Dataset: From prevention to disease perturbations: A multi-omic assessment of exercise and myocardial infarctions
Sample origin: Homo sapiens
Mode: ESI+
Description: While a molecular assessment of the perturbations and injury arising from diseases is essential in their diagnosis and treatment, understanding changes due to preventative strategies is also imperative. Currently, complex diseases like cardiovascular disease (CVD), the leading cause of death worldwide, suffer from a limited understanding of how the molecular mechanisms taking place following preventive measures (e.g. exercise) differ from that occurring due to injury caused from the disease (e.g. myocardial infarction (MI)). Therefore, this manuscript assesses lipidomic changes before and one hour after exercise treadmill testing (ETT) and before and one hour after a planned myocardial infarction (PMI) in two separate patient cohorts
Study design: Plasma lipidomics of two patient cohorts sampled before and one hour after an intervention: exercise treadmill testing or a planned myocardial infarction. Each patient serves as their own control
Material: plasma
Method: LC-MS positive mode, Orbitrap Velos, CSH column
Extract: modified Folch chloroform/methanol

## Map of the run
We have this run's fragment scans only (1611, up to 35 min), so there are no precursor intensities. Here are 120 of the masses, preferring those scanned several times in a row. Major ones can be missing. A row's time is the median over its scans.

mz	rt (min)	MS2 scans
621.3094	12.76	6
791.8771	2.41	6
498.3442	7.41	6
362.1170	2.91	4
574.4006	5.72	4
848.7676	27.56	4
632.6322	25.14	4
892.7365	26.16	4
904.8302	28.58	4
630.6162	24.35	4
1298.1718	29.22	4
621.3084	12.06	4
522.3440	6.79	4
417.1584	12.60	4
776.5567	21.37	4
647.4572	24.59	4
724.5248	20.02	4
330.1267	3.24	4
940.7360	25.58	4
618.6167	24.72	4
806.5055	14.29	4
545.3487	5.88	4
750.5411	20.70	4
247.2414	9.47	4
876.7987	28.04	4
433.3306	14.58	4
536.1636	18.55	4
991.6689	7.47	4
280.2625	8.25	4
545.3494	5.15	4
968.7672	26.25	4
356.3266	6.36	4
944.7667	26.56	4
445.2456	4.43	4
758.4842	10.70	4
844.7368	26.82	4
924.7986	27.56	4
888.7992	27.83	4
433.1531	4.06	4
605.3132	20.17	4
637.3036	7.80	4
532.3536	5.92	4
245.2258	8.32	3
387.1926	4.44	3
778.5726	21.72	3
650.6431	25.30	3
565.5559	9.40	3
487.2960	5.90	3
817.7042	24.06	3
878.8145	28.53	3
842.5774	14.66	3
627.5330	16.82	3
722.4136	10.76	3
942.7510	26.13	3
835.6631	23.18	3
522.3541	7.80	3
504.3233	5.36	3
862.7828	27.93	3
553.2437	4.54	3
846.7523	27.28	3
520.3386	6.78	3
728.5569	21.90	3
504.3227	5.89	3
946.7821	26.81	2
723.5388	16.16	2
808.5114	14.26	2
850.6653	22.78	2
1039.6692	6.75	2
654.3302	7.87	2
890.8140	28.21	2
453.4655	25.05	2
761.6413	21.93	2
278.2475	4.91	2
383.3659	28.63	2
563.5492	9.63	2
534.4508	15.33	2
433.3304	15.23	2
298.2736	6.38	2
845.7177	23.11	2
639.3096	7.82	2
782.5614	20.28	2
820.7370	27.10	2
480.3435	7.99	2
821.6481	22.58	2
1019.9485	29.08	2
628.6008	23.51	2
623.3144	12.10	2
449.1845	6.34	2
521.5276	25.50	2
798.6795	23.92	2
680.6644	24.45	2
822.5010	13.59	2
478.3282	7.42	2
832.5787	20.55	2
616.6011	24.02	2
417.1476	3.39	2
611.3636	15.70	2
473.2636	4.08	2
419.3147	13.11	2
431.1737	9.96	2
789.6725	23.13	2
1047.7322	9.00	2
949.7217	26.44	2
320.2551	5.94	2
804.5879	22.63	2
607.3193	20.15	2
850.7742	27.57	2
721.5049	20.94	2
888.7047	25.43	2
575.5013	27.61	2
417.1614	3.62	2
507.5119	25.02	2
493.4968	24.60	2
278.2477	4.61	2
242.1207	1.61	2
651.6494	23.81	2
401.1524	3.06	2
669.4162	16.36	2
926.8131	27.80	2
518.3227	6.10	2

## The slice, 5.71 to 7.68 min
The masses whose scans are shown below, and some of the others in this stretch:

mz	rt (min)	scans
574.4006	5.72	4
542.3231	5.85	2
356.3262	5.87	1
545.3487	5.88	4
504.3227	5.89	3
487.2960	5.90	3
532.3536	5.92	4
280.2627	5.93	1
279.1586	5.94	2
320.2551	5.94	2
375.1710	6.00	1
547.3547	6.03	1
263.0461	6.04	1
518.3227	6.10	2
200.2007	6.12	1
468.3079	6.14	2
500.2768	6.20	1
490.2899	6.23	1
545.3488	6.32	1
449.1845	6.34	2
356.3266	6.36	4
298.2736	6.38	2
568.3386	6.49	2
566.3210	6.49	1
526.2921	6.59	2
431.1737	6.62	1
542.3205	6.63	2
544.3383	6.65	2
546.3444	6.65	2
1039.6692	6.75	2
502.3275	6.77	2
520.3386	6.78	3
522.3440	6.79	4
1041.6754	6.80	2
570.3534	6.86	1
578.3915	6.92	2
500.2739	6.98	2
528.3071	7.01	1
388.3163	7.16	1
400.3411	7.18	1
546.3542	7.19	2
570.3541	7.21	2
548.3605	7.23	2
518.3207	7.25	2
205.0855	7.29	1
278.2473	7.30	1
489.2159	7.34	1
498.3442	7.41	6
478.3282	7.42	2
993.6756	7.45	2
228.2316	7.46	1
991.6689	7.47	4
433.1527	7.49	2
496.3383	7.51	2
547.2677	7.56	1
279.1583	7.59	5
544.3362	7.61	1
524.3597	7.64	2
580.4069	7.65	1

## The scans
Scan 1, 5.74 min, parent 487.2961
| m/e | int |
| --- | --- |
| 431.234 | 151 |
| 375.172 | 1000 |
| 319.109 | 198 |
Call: [M+H]+ of C29H43O4P; best candidate, uncertain: CC(C)(C)c1cc2c(c(C(C)(C)C)c1)OP(=O)(O)Oc1c(cc(C(C)(C)C)cc1C(C)(C)C)C2. (p = 0.54).
Fragment ions:
- 319.109 C17H20O4P+
- 375.172 C21H28O4P+
- 431.234 C25H36O4P+ (loss of C4H8)
Possible structures for C29H43O4P [M+H]+ (probability):
- CC(C)(C)c1cc2c(c(C(C)(C)C)c1)OP(=O)(O)Oc1c(cc(C(C)(C)C)cc1C(C)(C)C)C2: 0.54
- CC(C)(C)c1ccc2c(C(C)(C)C)c1Cc1c(C(C)(C)C)ccc(c1C(C)(C)C)OP(=O)(O)O2: 0.04
- COP1(=O)Oc2c(cc(C(C)(C)C)cc2C(C)(C)C)-c2cc(C(C)(C)C)cc(C(C)(C)C)c2O1: 0.04
- CC(C)(C)c1cc2c(c(C(C)(C)C)c1)Cc1c(cc(C(C)(C)C)cc1C(C)(C)C)OP(=O)(O)O2: 0.04
- something else: 0.34

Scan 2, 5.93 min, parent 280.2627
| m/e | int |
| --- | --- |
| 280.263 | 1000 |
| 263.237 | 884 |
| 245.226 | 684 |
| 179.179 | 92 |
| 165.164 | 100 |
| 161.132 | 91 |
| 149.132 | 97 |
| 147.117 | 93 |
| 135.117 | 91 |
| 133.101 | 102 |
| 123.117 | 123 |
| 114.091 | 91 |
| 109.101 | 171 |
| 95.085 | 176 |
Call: A weak lead: FA 18:2 amide, C18H33NO, [M+H]+. (p = 0.55).
Fragment ions:
- 95.085 C7H11+
- 109.101 C8H13+
- 114.091 C6H12NO+
- 123.117 C9H15+
- 133.101 C10H13+
- 135.117 C10H15+
- 147.117 C11H15+
- 149.132 C11H17+
- 165.164 C12H21+
- 179.179 C13H23+
- 245.226 C18H29+ (loss of H2O + NH3)
- 263.237 C18H31O+ (loss of NH3)
- 280.263 C18H34NO+ precursor

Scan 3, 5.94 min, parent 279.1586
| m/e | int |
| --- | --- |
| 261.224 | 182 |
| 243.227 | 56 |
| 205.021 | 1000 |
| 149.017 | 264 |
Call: Ion formula C16H23O4+; adduct and structure open. This scan alone may not settle the call. Some main peaks are unassigned, so the spectrum may be mixed.

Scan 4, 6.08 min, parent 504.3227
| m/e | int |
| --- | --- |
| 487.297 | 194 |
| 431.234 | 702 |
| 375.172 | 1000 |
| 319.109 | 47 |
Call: This mass peaks at the same time as that of scan 1, and together they fit one molecule, C29H43O4P, as [M+H]+ there and [M+NH4]+ here. That would make the ion C29H47NO4P+.
Fragment ions:
- 319.109 C17H20O4P+
- 375.172 C21H28O4P+
- 431.234 C25H36O4P+ (loss of C4H11N)
- 487.297 C29H44O4P+ (loss of NH3)
Possible structures for C29H43O4P [M+NH4]+ (probability):
- CC(C)(C)c1cc2c(c(C(C)(C)C)c1)OP(=O)(O)Oc1c(cc(C(C)(C)C)cc1C(C)(C)C)C2: 0.47
- something else: 0.53

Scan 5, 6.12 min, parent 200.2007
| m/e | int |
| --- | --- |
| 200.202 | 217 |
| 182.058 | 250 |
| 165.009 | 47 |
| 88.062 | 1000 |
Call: Ion formula probably C12H26NO+. This scan alone may not settle the call. Some main peaks are unassigned, so the spectrum may be mixed.

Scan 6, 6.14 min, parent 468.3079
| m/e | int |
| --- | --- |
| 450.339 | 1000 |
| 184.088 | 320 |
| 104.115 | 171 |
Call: Ion formula C22H47NO7P+; adduct and structure open. This scan alone may not settle the call. Some main peaks are unassigned, so the spectrum may be mixed.

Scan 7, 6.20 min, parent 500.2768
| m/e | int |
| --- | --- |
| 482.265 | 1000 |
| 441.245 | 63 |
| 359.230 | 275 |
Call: A weak lead: LPE 20:5, C25H42NO7P, [M+H]+. This scan alone may not settle the call. (p = 0.58).
Fragment ions:
- 482.265 C25H41NO6P+ (loss of H2O)

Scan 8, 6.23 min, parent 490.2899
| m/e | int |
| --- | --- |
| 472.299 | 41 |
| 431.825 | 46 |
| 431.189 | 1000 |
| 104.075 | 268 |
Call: Ion formula probably C22H46NNaO7P+. This scan alone may not settle the call. Some main peaks are unassigned, so the spectrum may be mixed.

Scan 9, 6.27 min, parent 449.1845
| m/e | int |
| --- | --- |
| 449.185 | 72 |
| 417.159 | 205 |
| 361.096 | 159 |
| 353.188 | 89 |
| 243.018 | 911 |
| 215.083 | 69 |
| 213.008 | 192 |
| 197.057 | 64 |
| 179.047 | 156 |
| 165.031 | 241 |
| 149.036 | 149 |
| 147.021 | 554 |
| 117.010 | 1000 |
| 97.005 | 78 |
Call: Ion formula probably C20H35O7P2+. (p = 0.58).
Fragment ions:
- 97.005 CH6O3P+
- 147.021 C5H8O3P+
- 149.036 C5H10O3P+
- 165.031 C5H10O4P+
- 179.047 C6H12O4P+
- 213.008 C5H11O5P2+
- 215.083 C10H16O3P+
- 243.018 C6H13O6P2+
- 353.188 C19H30O4P+ (loss of CH5O3P)
- 361.096 C15H23O6P2+ (loss of C5H12O)
- 417.159 C19H31O6P2+ (loss of CH4O)
- 449.185 C20H35O7P2+ precursor

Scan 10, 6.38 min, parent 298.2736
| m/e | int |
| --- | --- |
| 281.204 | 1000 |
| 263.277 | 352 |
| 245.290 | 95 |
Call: Ion formula probably C18H36NO2+. This scan alone may not settle the call. Some main peaks are unassigned, so the spectrum may be mixed.

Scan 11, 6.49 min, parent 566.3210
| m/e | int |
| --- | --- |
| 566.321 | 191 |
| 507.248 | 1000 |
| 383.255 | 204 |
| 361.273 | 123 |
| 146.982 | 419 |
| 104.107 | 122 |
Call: Likely the lipid LPC 20:4 (C28H50NO7P, [M+Na]+). (p = 0.87).
Fragment ions:
- 104.107 C5H14NO+
- 146.982 C2H5NaO4P+
- 361.273 C23H37O3+
- 507.248 C25H41NaO7P+ (loss of C3H9N)
- 566.321 C28H50NNaO7P+ precursor

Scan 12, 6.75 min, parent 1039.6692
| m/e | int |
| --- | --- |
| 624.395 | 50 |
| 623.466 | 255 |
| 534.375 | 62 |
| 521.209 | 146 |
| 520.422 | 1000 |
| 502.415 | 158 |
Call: Ion formula probably C52H101N2O14P2+. This scan alone may not settle the call. Some main peaks are unassigned, so the spectrum may be mixed.

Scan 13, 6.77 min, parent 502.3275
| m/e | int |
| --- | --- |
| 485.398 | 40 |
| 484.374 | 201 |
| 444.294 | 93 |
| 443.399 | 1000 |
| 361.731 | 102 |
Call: Ion formula probably C26H49NO6P+. This scan alone may not settle the call.

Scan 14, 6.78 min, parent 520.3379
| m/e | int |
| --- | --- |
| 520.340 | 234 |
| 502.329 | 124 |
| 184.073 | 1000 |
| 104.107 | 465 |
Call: Fragments are those of a lysophosphatidylcholine. Mass fits LPC 18:2, C26H50NO7P, as [M+H]+.
Fragment ions:
- 104.107 C5H14NO+
- 184.073 C5H15NO4P+
- 502.329 C26H49NO6P+ (loss of H2O)
- 520.340 C26H51NO7P+ precursor

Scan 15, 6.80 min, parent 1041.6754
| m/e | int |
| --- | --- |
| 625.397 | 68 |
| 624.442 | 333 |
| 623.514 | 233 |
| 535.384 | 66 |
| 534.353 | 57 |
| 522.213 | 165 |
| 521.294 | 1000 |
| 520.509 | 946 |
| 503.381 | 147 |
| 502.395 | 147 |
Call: Ion formula probably C52H101N2O14P2+. The selected precursor is its M+2 isotope peak.

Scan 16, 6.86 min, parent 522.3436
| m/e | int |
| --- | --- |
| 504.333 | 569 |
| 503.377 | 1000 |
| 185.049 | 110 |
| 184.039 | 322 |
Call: Ion formula probably C26H51NO7P+. The selected precursor is its M+2 isotope peak.

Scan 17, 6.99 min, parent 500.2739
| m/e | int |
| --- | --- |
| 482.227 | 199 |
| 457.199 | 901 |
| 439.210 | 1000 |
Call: Ion formula C23H44NNaO7P+; adduct and structure open. This scan alone may not settle the call.

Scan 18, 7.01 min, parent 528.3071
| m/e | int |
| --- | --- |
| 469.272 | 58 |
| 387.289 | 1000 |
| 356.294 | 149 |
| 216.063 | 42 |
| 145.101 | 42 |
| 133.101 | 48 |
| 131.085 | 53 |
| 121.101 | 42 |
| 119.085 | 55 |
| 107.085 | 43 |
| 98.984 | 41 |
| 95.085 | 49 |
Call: Fragments are those of a lysophosphatidylethanolamine. Mass fits LPE 22:5, C27H46NO7P, as [M+H]+.
Fragment ions:
- 95.085 C7H11+
- 98.984 H4O4P+
- 107.085 C8H11+
- 119.085 C9H11+
- 121.101 C9H13+
- 131.085 C10H11+
- 133.101 C10H13+
- 145.101 C11H13+
- 216.063 C5H15NO6P+
- 356.294 C24H38NO+
- 387.289 C25H39O3+
- 469.272 C25H42O6P+ (loss of C2H5NO)

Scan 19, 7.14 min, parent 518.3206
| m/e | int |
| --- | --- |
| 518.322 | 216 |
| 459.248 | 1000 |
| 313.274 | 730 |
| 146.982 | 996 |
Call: A weak lead: LPC 16:0, C24H50NO7P, [M+Na]+. (p = 0.64).
Fragment ions:
- 146.982 C2H5NaO4P+
- 313.274 C19H37O3+
- 459.248 C21H41NaO7P+ (loss of C3H9N)
- 518.322 C24H50NNaO7P+ precursor

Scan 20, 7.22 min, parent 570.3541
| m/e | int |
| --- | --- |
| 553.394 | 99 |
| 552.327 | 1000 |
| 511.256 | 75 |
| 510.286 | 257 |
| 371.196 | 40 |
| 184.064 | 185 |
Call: Ion formula C30H53NO7P+; adduct and structure open. This scan alone may not settle the call. Some main peaks are unassigned, so the spectrum may be mixed.

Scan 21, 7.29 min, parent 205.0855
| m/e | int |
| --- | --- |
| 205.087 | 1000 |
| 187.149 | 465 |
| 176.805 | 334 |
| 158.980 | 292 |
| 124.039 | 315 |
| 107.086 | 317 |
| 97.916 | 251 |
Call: Ion formula probably C12H13O3+. This scan alone may not settle the call.

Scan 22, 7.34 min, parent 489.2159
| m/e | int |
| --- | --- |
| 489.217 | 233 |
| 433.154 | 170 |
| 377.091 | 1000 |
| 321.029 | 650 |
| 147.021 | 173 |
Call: Mass differences fit C4H8 to 433.154. Ranked ion formulas (unconfirmed): C23H39O7P2+, score 0.15. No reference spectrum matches.

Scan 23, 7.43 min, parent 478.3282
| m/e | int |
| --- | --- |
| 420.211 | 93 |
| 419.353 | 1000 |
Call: Ion formula probably C24H49NO6P+.

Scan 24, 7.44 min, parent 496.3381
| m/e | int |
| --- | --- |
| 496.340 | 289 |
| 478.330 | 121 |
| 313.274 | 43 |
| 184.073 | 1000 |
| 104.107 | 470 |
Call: Level 3: LPC 16:0 | C24H50NO7P | [M+H]+.
Fragment ions:
- 104.107 C5H14NO+
- 184.073 C5H15NO4P+
- 313.274 C19H37O3+
- 478.330 C24H49NO6P+ (loss of H2O)
- 496.340 C24H51NO7P+ precursor

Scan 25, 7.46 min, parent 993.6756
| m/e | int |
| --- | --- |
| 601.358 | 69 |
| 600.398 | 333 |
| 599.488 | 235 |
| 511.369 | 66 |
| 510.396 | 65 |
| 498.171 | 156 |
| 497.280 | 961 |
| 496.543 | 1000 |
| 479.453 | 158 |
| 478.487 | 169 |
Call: Ion formula probably C48H101N2O14P2+. The selected precursor is its M+2 isotope peak. (p = 0.87)

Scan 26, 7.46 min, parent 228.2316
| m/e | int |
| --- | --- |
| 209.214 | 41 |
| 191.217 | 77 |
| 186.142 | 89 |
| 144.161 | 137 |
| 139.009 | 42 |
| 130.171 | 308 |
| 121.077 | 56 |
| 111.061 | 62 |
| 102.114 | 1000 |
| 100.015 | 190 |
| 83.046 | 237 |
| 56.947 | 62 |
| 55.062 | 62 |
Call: Ion formula probably C14H30NO+. This scan alone may not settle the call.

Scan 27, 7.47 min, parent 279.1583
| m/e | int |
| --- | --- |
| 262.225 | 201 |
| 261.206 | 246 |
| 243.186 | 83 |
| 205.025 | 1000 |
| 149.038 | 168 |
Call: Ion formula probably C16H23O4+. Some main peaks are unassigned, so the spectrum may be mixed.

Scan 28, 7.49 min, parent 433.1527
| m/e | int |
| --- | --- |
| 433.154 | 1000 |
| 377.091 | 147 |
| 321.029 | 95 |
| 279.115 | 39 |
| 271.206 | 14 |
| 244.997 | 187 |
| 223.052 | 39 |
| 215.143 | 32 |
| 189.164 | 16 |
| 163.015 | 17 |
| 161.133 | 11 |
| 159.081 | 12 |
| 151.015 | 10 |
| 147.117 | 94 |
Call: Mass differences fit C4H8 to 377.091. By mass alone: 161.133 C12H17+, 147.117 C11H15+. Ranked ion formulas (unconfirmed): C19H31O7P2+, score 0.43; C24H27NaO4P+, score 0.12. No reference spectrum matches.

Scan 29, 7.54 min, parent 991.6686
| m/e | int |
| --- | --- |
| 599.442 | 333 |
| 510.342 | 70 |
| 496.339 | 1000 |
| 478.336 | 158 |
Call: Appears at about the same time as scan 24, and together they fit one molecule, C24H50NO7P, as [M+H]+ there and [2M+H]+ here. That would make the ion C48H101N2O14P2+.
Fragment ions:
- 496.339 C24H51NO7P+
- 599.442 C29H64N2O8P+

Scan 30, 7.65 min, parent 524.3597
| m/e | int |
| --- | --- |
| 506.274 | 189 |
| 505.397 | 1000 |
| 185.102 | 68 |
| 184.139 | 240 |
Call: Ion formula probably C26H53NO7P+. The selected precursor is its M+2 isotope peak.

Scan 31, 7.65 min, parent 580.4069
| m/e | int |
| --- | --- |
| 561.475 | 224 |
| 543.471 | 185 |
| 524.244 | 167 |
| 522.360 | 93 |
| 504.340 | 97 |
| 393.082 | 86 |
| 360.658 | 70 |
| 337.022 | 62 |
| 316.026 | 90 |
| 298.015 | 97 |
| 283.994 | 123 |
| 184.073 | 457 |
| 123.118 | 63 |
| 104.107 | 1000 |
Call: Ion formula probably C28H59N3O7P+. This scan alone may not settle the call. (p = 0.72).
Fragment ions:
- 104.107 C5H14NO+
- 123.118 C9H15+
- 184.073 C5H15NO4P+

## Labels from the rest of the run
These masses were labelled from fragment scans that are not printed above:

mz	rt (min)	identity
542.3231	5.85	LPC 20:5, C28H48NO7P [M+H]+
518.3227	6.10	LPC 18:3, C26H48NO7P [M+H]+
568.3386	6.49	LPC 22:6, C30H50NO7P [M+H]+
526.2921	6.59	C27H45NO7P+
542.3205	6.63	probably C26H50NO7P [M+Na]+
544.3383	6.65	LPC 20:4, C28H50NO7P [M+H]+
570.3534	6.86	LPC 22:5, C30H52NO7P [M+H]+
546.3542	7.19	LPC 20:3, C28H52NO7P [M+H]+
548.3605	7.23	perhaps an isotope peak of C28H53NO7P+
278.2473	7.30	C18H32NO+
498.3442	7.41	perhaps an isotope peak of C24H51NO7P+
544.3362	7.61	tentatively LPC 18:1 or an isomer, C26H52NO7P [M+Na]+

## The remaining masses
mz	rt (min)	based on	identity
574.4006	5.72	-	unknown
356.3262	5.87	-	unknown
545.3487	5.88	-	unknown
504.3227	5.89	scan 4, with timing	probably [M+NH4]+ of the molecule that gives 487.2960 (C29H43O4P), usually a lab contaminant
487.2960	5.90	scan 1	tentatively CC(C)(C)c1cc2c(c(C(C)(C)C)c1)OP(=O)(O)Oc1c(cc(C(C)(C)C)cc1C(C)(C)C)C2, C29H43O4P [M+H]+, usually a lab contaminant
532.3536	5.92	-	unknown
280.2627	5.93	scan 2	tentatively FA 18:2 amide, C18H33NO [M+H]+, usually a lab contaminant
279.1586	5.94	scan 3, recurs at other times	probably C16H23O4+ (the spectrum may be mixed) (perhaps background, or a peak's tail)
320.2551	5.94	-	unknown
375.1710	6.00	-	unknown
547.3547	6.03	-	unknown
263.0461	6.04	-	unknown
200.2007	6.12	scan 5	tentatively C12H26NO+ (the spectrum may be mixed)
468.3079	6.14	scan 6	probably C22H47NO7P+ (the spectrum may be mixed)
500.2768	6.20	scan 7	tentatively LPE 20:5, C25H42NO7P [M+H]+
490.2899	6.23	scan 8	tentatively C22H46NNaO7P+ (the spectrum may be mixed)
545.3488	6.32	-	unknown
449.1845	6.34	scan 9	tentatively C20H35O7P2+
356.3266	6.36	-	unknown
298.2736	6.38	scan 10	tentatively C18H36NO2+ (the spectrum may be mixed)
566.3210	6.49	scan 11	likely LPC 20:4, C28H50NO7P [M+Na]+
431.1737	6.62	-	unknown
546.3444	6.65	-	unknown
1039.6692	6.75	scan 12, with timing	probably [2M+H]+ of the molecule that gives 520.3386 (LPC 18:2)
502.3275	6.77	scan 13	tentatively C26H49NO6P+
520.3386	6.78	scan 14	LPC 18:2, C26H50NO7P [M+H]+
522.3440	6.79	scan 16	perhaps an isotope peak of C26H51NO7P+
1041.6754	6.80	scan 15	perhaps an isotope peak of C52H101N2O14P2+
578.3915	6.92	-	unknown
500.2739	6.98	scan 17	probably C23H44NNaO7P+
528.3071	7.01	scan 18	LPE 22:5, C27H46NO7P [M+H]+
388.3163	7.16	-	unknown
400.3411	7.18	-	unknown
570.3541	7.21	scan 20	probably C30H53NO7P+ (the spectrum may be mixed)
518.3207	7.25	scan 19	tentatively LPC 16:0, C24H50NO7P [M+Na]+
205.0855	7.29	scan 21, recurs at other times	tentatively C12H13O3+ (perhaps background, or a peak's tail)
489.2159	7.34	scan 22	unknown
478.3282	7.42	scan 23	tentatively C24H49NO6P+
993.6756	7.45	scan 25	perhaps an isotope peak of C48H101N2O14P2+
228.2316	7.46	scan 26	tentatively C14H30NO+
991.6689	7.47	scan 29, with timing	probably [2M+H]+ of the molecule that gives 496.3383 (LPC 16:0)
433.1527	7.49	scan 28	unknown
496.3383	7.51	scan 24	LPC 16:0, C24H50NO7P [M+H]+
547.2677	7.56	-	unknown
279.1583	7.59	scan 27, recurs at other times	tentatively C16H23O4+ (the spectrum may be mixed) (perhaps background, or a peak's tail)
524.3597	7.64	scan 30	perhaps an isotope peak of C26H53NO7P+
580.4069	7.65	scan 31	tentatively C28H59N3O7P+

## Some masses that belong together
- At 5.90 min, 2 masses probably come from one molecule, tentatively CC(C)(C)c1cc2c(c(C(C)(C)C)c1)OP(=O)(O)Oc1c(cc(C(C)(C)C)cc1C(C)(C)C)C2 (C29H43O4P), usually a lab contaminant: 487.2960 [M+H]+ and 504.3227 [M+NH4]+.
- At 6.78 min, 2 masses probably come from one molecule, LPC 18:2 (C26H50NO7P): 520.3386 [M+H]+ and 1039.6692 [2M+H]+.
- At 7.51 min, 2 masses probably come from one molecule, LPC 16:0 (C24H50NO7P): 496.3383 [M+H]+ and 991.6689 [2M+H]+.